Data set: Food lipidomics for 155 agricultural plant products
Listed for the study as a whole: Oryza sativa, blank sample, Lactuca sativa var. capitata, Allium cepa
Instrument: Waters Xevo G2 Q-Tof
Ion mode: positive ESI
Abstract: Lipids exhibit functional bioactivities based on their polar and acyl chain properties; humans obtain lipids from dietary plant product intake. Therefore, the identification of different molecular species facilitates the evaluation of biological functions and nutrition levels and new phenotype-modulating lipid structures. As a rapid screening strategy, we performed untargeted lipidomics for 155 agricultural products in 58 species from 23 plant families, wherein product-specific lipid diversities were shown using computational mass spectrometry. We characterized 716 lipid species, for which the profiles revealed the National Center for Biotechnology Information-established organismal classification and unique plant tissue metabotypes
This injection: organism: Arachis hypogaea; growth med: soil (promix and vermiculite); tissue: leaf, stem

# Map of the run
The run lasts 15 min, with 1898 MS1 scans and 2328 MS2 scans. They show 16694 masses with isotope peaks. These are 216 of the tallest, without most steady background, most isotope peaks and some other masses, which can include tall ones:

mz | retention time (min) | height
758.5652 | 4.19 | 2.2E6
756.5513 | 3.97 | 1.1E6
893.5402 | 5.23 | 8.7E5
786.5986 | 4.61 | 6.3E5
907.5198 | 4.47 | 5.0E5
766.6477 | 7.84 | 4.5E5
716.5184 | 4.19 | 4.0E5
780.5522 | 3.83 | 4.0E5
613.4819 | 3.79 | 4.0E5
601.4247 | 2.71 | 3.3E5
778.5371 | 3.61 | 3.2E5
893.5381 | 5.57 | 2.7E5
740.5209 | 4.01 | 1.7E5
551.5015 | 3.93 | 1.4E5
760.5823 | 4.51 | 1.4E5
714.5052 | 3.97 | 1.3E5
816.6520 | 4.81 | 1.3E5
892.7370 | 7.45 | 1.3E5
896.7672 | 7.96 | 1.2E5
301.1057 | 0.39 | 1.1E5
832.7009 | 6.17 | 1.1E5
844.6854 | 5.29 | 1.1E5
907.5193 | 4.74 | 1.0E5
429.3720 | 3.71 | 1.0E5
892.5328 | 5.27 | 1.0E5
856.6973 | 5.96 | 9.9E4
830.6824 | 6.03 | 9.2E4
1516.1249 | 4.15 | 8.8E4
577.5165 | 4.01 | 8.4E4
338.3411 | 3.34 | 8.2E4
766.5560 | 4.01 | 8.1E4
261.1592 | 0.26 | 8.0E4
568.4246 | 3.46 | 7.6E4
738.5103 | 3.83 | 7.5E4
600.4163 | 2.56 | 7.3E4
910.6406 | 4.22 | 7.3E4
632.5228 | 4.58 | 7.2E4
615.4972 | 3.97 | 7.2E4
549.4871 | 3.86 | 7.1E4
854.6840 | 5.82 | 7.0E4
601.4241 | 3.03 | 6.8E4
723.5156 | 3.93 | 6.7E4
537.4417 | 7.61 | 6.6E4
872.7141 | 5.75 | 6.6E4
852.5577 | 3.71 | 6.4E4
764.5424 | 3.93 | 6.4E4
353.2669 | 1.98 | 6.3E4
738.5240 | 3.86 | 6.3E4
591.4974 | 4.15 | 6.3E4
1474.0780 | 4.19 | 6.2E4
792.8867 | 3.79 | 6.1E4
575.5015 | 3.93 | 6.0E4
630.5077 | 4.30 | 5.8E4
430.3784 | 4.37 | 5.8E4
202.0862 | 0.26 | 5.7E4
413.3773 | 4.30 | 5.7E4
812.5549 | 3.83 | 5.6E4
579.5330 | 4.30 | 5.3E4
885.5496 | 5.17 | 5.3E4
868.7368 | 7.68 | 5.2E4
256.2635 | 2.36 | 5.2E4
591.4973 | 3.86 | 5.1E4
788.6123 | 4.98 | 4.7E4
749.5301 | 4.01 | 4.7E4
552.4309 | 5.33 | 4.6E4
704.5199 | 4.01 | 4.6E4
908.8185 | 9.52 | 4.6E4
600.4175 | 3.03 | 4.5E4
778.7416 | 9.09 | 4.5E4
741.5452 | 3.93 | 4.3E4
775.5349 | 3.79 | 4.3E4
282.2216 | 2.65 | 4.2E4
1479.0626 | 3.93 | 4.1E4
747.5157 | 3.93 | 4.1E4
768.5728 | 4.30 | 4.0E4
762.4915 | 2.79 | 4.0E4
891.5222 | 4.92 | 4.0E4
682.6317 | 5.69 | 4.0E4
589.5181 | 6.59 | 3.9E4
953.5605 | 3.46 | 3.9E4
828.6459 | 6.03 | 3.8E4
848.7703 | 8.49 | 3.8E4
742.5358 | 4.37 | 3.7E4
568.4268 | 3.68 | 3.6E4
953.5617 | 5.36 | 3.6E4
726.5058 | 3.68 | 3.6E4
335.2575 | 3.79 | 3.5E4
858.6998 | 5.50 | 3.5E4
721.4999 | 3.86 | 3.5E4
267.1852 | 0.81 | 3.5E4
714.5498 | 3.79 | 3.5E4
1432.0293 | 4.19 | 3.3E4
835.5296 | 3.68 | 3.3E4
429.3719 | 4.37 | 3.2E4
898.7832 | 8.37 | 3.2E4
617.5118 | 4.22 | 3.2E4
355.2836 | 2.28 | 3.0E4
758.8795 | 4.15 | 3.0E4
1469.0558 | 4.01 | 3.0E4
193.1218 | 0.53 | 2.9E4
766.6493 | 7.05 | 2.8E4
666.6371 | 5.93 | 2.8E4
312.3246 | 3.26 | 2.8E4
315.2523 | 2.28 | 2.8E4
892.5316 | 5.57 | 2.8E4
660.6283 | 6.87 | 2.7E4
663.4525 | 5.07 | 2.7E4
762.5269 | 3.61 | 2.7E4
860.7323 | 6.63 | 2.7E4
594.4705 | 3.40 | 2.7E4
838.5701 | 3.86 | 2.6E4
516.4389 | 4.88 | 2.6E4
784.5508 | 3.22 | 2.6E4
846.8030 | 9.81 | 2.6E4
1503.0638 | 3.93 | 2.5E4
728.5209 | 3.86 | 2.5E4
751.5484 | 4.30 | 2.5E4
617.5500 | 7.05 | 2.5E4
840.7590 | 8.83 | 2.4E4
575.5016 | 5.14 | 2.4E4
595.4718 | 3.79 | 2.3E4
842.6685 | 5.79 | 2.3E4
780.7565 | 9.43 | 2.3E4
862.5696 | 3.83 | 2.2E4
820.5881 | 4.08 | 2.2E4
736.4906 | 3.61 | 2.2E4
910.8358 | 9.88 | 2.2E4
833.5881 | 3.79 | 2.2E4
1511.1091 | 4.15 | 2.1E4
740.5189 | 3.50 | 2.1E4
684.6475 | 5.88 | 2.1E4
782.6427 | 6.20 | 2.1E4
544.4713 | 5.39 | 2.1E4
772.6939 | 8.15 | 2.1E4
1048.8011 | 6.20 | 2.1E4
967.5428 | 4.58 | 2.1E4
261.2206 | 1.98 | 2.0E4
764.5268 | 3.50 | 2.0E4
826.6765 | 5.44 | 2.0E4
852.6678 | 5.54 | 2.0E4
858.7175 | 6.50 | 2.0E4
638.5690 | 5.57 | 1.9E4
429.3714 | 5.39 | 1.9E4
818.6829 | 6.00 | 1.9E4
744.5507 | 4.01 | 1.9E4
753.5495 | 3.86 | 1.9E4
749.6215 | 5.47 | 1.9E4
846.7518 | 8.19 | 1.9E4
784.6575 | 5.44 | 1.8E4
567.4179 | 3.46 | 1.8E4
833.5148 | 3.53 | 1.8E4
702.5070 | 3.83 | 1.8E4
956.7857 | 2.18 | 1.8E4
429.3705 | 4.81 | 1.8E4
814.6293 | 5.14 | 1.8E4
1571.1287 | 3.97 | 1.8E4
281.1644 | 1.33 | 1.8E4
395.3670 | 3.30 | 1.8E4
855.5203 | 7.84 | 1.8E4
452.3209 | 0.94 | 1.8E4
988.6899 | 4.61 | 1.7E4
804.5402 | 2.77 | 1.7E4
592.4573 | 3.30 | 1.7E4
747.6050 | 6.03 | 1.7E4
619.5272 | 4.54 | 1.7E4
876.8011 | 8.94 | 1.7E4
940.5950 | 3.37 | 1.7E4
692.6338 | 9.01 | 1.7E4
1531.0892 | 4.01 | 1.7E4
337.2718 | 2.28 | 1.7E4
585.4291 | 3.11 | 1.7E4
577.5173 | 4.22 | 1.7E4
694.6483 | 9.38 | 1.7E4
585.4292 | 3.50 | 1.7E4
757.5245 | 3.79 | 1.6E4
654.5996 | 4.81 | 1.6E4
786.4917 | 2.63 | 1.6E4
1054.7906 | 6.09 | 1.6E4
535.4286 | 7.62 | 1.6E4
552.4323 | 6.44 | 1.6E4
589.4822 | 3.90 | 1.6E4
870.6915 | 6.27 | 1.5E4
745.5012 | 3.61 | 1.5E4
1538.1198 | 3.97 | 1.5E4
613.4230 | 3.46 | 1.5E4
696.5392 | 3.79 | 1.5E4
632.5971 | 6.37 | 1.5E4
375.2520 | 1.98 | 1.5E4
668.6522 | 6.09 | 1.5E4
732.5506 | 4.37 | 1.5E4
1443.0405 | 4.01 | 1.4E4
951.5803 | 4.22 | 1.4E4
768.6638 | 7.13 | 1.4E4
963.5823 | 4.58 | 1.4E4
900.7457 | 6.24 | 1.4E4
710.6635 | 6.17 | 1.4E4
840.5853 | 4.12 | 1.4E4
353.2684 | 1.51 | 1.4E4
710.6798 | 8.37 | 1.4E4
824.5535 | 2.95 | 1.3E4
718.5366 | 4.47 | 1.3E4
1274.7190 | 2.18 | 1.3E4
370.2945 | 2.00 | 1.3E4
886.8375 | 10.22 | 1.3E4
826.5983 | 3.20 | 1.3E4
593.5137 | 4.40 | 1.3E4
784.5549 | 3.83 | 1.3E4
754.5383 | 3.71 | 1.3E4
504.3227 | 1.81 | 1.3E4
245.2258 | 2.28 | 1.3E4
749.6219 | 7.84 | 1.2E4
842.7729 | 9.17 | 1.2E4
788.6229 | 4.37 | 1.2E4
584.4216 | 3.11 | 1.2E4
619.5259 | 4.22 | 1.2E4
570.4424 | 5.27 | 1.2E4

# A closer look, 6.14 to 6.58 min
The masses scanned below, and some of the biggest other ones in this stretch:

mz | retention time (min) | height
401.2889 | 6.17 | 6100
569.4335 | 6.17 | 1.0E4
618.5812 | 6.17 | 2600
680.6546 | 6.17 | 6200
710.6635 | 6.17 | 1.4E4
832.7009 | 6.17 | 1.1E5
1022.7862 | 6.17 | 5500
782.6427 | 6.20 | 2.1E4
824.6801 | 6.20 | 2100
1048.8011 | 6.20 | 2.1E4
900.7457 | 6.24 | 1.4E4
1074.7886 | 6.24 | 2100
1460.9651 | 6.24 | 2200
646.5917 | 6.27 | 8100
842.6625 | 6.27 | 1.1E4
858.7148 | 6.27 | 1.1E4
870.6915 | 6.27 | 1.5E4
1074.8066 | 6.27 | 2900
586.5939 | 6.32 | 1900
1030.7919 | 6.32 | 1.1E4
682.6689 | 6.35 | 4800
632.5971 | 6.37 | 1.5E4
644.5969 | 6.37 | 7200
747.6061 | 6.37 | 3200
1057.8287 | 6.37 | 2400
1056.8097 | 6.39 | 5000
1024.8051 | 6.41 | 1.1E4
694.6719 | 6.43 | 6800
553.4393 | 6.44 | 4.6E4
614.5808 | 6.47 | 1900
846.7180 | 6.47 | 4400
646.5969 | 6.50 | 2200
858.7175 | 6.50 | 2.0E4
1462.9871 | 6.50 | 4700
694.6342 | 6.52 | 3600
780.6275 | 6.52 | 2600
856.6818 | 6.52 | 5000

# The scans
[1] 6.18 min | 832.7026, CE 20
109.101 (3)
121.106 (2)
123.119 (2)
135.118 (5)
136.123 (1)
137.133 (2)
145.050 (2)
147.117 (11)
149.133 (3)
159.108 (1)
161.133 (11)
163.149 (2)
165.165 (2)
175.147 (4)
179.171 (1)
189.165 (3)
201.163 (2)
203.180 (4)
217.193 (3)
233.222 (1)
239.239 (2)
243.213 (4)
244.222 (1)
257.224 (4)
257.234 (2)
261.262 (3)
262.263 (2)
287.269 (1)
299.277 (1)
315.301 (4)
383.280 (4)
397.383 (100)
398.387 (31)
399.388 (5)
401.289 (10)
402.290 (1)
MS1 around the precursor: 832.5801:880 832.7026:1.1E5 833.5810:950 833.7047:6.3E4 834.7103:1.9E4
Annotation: [M+NH4]+ of Sitoindoside I (C51H90O7); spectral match. CCCCCCCCCCCCCCCC(=O)OCC1OC(OC2CCC3(C)C(=CCC4C3CCC3(C)C(C(C)CCC(CC)C(C)C)CCC43)C2)C(O)C(O)C1O The spectrum does not place double bonds or branches.
Peaks:
  109.101 C8H13+
  135.118 C10H15+
  137.133 C10H17+
  145.050 C6H9O4+
  147.117 C11H15+
  149.133 C11H17+
  161.133 C12H17+
  163.149 C12H19+
  165.165 C12H21+
  175.147 C13H19+
  189.165 C14H21+
  203.180 C15H23+
  217.193 C16H25+
  239.239 C16H31O+
  243.213 C18H27+
  257.224 C19H29+
  383.280 C22H39O5+
  397.383 C29H49+
  401.289 C22H41O6+

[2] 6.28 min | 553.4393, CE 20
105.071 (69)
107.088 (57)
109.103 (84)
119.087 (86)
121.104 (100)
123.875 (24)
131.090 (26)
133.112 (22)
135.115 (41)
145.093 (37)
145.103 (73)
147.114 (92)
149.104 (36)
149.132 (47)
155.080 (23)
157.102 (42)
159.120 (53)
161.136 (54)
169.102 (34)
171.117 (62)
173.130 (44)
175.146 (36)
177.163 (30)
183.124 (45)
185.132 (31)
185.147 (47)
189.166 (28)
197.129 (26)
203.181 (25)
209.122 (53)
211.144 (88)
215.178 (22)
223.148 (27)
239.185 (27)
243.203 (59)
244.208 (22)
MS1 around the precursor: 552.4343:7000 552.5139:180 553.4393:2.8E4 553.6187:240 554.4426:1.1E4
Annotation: Ion formula probably C40H57O+. Some main peaks are unassigned, so the spectrum may be mixed.

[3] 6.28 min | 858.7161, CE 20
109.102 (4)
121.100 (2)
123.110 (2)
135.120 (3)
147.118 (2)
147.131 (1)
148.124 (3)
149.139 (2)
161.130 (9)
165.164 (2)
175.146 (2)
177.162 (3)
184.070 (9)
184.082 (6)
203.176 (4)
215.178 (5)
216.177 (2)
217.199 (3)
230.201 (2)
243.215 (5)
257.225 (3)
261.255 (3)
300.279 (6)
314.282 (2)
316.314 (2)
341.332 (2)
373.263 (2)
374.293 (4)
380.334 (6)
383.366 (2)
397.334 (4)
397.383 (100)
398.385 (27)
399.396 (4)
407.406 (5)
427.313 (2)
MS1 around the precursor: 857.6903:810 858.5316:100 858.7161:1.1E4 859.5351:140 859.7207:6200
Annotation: [M+NH4]+ of C53H92O7; probably Sitoindoside II, CCCCCCCCC=CCCCCCCCC(=O)OCC1OC(OC2CCC3(C)C(=CCC4C3CCC3(C)C(C(C)CCC(CC)C(C)C)CCC43)C2)C(O)C(O)C1O or a near isomer. Confidence 0.75.
Candidates for C53H92O7 [M+NH4]+, with the chance of each:
  43% Sitoindoside II, CCCCCCCCC=CCCCCCCCC(=O)OCC1OC(OC2CCC3(C)C(=CCC4C3CCC3(C)C(C(C)CCC(CC)C(C)C)CCC43)C2)C(O)C(O)C1O
  8% CCCCCCCCCC=CCCCCCCCC(=O)OCC1OC(OC2CCC3(C)C(=CCC4C3CCC3(C)C(C(C)CCC(C)C(C)C)CCC43)C2)C(O)C(O)C1O
  49% not listed
Peaks:
  184.082 C5H14NO6+
  215.178 C16H23+
  374.293 C20H40NO5+
  380.334 C27H42N+
  397.383 C29H49+

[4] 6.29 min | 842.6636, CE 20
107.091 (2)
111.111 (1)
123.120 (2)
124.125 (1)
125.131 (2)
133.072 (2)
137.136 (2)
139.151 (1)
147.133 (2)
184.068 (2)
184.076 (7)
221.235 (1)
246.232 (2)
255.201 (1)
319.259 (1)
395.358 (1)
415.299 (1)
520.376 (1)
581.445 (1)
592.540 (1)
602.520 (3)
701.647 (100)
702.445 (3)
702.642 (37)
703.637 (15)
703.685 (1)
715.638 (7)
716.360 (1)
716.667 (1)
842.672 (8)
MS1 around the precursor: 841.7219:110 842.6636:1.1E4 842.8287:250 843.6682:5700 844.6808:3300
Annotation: The ion is C48H93NO8P+. A better scan would help confirm this. Confidence 0.96.
Peaks:
  184.076 C12H10NO+
  701.647 C46H85O4+
  702.642 C45H84NO4+
  842.672 C48H93NO8P+ (precursor)

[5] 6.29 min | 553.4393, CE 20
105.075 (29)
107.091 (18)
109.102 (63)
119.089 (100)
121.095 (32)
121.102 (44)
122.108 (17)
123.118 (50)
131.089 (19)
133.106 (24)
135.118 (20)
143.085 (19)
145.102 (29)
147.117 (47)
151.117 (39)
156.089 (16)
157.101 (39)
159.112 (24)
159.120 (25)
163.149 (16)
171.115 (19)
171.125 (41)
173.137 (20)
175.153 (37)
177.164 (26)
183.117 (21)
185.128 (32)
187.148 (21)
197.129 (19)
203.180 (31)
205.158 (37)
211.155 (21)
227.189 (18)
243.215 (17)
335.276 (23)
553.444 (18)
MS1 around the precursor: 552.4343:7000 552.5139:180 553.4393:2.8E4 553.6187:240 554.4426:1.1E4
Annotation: Ion formula probably C40H57O+. Some main peaks are unassigned, so the spectrum may be mixed.

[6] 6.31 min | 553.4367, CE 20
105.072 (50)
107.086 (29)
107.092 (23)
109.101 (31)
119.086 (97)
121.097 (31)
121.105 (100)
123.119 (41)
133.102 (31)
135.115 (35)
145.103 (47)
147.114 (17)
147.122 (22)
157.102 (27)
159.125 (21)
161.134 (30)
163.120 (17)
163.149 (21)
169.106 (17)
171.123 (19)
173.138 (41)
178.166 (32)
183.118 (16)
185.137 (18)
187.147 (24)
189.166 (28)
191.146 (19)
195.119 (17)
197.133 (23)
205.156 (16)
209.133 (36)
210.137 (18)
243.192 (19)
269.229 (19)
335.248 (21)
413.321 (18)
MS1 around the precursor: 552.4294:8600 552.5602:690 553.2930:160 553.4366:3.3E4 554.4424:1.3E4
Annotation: Ion formula probably C40H57O+. A better scan would help confirm this. Some main peaks are unassigned, so the spectrum may be mixed.

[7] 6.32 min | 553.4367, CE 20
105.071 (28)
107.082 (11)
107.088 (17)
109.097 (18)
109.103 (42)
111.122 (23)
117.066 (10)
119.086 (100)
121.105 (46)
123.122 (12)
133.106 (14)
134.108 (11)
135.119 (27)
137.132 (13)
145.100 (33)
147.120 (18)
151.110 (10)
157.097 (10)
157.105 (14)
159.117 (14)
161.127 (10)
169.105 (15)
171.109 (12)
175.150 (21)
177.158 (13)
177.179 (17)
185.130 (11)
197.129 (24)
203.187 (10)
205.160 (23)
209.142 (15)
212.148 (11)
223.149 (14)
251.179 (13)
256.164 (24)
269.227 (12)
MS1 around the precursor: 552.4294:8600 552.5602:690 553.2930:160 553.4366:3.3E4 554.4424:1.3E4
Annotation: Ion C40H57O+, likely [M+H]+ of C40H56O; structure open. A better scan would help confirm this. Confidence 0.72.
Peaks:
  105.071 C8H9+
  109.103 C8H13+
  119.086 C9H11+
  135.119 C10H15+
  137.132 C10H17+
  145.100 C11H13+
  151.110 C10H15O+
  159.117 C12H15+
  175.150 C13H19+
  205.160 C14H21O+
  223.149 C17H19+
  251.179 C19H23+
  269.227 C20H29+

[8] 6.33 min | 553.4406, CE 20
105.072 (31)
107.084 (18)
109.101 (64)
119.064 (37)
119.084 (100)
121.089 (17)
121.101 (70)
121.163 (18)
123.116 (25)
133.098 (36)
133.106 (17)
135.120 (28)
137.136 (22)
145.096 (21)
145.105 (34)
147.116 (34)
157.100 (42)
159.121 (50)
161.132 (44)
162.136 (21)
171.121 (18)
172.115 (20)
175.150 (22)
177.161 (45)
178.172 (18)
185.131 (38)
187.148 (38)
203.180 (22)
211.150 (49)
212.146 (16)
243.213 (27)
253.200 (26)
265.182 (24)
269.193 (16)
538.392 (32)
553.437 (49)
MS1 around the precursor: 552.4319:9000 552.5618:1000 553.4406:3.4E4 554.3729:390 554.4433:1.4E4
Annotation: Ion formula probably C40H57O+. A better scan would help confirm this. Some main peaks are unassigned, so the spectrum may be mixed.

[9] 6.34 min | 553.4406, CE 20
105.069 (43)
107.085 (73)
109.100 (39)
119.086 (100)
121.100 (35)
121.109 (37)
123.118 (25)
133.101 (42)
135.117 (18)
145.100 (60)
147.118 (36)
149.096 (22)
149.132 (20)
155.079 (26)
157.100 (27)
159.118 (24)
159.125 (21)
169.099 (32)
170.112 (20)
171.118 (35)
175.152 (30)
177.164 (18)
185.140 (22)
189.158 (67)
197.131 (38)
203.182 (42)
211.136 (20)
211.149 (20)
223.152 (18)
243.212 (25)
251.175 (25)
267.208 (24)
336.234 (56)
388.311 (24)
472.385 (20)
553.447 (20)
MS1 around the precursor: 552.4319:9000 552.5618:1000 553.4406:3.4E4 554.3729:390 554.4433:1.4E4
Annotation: Ion C40H57O+, likely [M+H]+ of C40H56O; structure open. A better scan would help confirm this. Confidence 0.72.
Peaks:
  105.069 C8H9+
  107.085 C8H11+
  109.100 C8H13+
  119.086 C9H11+
  123.118 C9H15+
  133.101 C10H13+
  135.117 C10H15+
  145.100 C11H13+
  147.118 C11H15+
  149.096 C10H13O+
  149.132 C11H17+
  157.100 C12H13+
  159.118 C12H15+
  171.118 C13H15+
  177.164 C13H21+
  197.131 C15H17+
  211.149 C16H19+
  243.212 C18H27+
  267.208 C20H27+
  553.447 C40H57O+ (precursor)

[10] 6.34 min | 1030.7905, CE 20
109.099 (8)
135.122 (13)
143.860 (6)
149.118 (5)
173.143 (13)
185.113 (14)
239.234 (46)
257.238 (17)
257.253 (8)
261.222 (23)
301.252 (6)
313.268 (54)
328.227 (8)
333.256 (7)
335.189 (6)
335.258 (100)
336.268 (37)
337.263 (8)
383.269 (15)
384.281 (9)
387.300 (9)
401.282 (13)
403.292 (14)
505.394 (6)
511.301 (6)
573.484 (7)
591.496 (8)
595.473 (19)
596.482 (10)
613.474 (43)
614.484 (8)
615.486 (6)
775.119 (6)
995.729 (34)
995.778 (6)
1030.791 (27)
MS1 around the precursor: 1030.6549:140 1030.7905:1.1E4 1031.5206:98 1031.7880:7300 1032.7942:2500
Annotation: Ion formula probably C61H108NO11+. Another ion of the same compound would help confirm this. Confidence 0.69.
Peaks:
  109.099 C8H13+
  149.118 C7H17O3+
  261.222 C18H29O+
  301.252 C21H33O+
  328.227 C21H30NO2+
  333.256 C25H33+
  335.258 C21H35O3+
  336.268 C24H34N+
  383.269 C29H35+
  401.282 C29H37O+
  505.394 C31H53O5+
  573.484 C37H65O4+
  591.496 C37H67O5+
  613.474 C35H65O8+
  614.484 C38H64NO5+
  615.486 C35H67O8+
  1030.791 C61H108NO11+ (precursor)

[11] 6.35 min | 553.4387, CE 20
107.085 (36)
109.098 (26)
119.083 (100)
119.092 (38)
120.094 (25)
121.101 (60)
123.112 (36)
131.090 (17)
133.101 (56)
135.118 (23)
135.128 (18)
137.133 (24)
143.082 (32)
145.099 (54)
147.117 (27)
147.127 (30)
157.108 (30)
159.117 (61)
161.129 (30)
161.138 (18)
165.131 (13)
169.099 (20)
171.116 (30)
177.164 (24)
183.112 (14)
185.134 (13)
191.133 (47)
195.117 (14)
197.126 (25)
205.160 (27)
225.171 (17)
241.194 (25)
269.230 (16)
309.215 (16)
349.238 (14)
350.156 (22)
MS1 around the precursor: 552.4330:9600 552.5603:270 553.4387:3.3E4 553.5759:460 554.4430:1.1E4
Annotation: Ion formula probably C40H57O+. A better scan would help confirm this. Some main peaks are unassigned, so the spectrum may be mixed.

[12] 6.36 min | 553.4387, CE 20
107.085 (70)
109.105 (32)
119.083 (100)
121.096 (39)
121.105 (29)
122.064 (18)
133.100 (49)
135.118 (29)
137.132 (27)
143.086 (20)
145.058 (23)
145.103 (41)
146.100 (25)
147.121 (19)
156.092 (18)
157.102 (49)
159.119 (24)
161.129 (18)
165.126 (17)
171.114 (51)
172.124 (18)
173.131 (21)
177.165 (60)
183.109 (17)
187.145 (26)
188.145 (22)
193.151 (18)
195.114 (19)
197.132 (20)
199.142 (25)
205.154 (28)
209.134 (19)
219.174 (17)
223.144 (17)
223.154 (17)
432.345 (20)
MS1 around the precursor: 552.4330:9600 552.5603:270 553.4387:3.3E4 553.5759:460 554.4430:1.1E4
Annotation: Ion formula probably C40H57O+. A better scan would help confirm this. Some main peaks are unassigned, so the spectrum may be mixed.

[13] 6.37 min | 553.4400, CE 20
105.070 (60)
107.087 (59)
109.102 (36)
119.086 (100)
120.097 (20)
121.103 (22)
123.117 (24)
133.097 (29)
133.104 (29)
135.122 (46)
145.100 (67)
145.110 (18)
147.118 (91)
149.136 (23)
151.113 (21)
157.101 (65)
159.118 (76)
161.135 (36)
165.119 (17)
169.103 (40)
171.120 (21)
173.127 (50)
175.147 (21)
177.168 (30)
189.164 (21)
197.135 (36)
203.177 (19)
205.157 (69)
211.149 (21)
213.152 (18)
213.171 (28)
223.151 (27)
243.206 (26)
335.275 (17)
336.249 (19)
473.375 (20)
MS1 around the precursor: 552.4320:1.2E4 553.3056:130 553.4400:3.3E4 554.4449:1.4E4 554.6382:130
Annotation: Ion formula probably C40H57O+. Confidence 0.57.
Candidates for C40H56O [M+H]+, with the chance of each:
  11% Rubixanthin, CC(C)=CCCC(C)=CC=CC(C)=CC=CC(C)=CC=CC=C(C)C=CC=C(C)C=CC1=C(C)CC(O)CC1(C)C
  9% beta-Cryptoxanthin, CC(C=CC=C(C)C=CC1=C(C)CCCC1(C)C)=CC=CC=C(C)C=CC=C(C)C=CC1=C(C)CC(O)CC1(C)C
  7% Zeinoxanthin, CC(C=CC=C(C)C=CC1=C(C)CC(O)CC1(C)C)=CC=CC=C(C)C=CC=C(C)C=CC1C(C)=CCCC1(C)C
  6% beta-carotene 15,15' epoxide, CC(C=CC1=C(C)CCCC1(C)C)=CC=CC(C)=CC1OC1C=C(C)C=CC=C(C)C=CC1=C(C)CCCC1(C)C
  67% not listed
Peaks:
  105.070 C8H9+
  107.087 C8H11+
  109.102 C8H13+
  119.086 C9H11+
  123.117 C9H15+
  145.100 C11H13+
  147.118 C11H15+
  151.113 C10H15O+
  157.101 C12H13+
  159.118 C12H15+
  175.147 C13H19+
  189.164 C14H21+
  205.157 C14H21O+
  211.149 C16H19+
  223.151 C17H19+
  335.275 C25H35+
  473.375 C34H49O+ (loss of C6H8)

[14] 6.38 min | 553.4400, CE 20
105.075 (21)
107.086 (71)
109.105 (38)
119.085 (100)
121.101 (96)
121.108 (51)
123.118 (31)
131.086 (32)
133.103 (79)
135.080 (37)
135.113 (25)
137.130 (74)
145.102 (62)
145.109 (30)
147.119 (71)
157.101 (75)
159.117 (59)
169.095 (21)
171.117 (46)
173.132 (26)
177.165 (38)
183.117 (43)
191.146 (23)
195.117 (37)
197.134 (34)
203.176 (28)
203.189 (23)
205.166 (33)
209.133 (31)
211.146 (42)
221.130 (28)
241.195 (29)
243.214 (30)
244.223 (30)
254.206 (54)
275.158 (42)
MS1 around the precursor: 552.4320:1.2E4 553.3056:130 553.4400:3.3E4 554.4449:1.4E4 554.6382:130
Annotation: Ion formula probably C40H57O+. Confidence 0.81.
Candidates for C40H56O [M+H]+, with the chance of each:
  20% Rubixanthin, CC(C)=CCCC(C)=CC=CC(C)=CC=CC(C)=CC=CC=C(C)C=CC=C(C)C=CC1=C(C)CC(O)CC1(C)C
  11% beta-Cryptoxanthin, CC(C=CC=C(C)C=CC1=C(C)CCCC1(C)C)=CC=CC=C(C)C=CC=C(C)C=CC1=C(C)CC(O)CC1(C)C
  11% Zeinoxanthin, CC(C=CC=C(C)C=CC1=C(C)CC(O)CC1(C)C)=CC=CC=C(C)C=CC=C(C)C=CC1C(C)=CCCC1(C)C
  58% not listed
Peaks:
  107.086 C8H11+
  119.085 C9H11+
  123.118 C9H15+
  131.086 C10H11+
  133.103 C10H13+
  135.080 C9H11O+
  145.102 C11H13+
  147.119 C11H15+
  157.101 C12H13+
  159.117 C12H15+
  171.117 C13H15+
  173.132 C13H17+
  177.165 C13H21+
  183.117 C14H15+
  195.117 C15H15+
  197.134 C15H17+
  209.133 C16H17+
  211.146 C16H19+
  221.130 C17H17+
  241.195 C18H25+

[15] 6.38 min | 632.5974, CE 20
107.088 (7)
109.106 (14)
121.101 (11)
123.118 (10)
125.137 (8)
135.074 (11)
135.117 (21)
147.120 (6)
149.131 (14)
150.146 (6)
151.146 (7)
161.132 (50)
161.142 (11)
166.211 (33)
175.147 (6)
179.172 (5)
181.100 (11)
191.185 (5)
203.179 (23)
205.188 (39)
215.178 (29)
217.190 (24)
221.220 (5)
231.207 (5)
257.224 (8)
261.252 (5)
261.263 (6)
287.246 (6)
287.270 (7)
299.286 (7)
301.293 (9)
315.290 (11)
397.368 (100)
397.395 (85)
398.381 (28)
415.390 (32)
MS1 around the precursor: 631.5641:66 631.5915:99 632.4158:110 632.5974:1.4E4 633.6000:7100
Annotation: Tentative formulas, best first: C41H78NO3+, score 0.70. Assuming C41H78NO3+: peaks explained: 415.390 C29H51O+, 397.368 C25H49O3+, 315.290 C19H39O3+, 257.224 C19H29+, 215.178 C16H23+, 203.179 C15H23+, 181.100 C14H13+, 175.147 C13H19+, 161.132 C12H17+, 149.131 C11H17+, 135.117 C10H15+, 123.118 C9H15+.

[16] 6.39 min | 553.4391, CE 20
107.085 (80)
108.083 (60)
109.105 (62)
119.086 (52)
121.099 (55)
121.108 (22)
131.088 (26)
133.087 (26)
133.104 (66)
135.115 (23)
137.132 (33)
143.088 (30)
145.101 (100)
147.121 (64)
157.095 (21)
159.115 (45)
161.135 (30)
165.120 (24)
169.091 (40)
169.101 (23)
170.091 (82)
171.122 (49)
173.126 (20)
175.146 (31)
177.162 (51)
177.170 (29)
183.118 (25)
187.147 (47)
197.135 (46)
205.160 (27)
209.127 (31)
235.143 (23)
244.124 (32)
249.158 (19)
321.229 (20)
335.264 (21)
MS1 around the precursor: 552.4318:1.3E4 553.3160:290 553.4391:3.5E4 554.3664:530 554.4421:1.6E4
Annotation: The ion is C40H57O+. A better scan would help confirm this. Some main peaks are unassigned, so the spectrum may be mixed.

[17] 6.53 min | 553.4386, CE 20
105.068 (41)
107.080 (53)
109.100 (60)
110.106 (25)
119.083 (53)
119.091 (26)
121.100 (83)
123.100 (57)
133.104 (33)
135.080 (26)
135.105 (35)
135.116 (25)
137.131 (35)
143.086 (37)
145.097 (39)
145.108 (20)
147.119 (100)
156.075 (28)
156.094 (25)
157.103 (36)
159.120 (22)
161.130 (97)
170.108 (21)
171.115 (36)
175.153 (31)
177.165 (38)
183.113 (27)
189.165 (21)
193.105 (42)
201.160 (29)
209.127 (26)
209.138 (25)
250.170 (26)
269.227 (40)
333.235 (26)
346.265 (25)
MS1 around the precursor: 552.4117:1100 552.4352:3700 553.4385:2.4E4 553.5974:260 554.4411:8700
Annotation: Ion formula probably C40H57O+. A better scan would help confirm this. Some main peaks are unassigned, so the spectrum may be mixed.

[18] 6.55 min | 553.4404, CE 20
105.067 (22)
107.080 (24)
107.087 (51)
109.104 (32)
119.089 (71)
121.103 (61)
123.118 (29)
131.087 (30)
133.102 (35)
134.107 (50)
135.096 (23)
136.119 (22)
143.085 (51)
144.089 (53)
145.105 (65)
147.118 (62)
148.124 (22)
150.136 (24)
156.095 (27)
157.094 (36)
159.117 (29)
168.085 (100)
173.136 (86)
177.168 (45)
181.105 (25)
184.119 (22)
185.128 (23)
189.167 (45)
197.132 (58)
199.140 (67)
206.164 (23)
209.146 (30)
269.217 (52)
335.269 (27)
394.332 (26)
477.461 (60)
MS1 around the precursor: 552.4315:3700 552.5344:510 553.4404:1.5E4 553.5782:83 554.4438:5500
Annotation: Ion formula probably C40H57O+. A better scan would help confirm this. Some main peaks are unassigned, so the spectrum may be mixed.

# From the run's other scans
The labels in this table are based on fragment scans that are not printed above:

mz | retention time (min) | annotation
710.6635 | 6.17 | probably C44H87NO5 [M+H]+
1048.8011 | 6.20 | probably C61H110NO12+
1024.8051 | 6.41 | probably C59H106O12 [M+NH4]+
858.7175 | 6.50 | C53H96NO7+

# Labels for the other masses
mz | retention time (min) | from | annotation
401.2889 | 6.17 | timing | probably an in-source fragment of the molecule that gives 832.7009 (putatively Sitoindoside I or an isomer)
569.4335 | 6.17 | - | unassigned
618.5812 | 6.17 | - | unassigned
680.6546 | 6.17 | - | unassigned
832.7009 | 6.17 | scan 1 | putatively Sitoindoside I or an isomer, C51H90O7 [M+NH4]+
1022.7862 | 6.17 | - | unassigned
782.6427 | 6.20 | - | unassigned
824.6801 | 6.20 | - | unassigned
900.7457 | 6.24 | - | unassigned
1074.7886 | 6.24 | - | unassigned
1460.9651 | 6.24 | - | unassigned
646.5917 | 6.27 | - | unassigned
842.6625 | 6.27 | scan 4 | probably C48H93NO8P+
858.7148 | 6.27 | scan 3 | likely Sitoindoside II or an isomer, C53H92O7 [M+NH4]+
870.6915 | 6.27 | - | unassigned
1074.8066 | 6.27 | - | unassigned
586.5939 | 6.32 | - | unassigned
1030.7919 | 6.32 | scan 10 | tentatively C61H108NO11+
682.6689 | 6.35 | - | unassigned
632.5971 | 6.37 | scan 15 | unassigned
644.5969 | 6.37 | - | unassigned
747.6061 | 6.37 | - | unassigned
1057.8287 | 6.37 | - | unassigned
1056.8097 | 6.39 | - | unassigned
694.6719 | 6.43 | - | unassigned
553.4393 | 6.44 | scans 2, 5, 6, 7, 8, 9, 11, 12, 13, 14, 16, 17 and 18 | probably C40H56O [M+H]+
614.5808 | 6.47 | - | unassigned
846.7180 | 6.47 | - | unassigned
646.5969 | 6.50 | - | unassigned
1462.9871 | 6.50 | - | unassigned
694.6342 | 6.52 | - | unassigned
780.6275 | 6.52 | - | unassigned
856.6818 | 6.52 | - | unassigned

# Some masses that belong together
- At 6.17 min, 2 masses probably come from one molecule, putatively Sitoindoside I or an isomer (C51H90O7): 832.7009 [M+NH4]+ and 401.2889 fragment.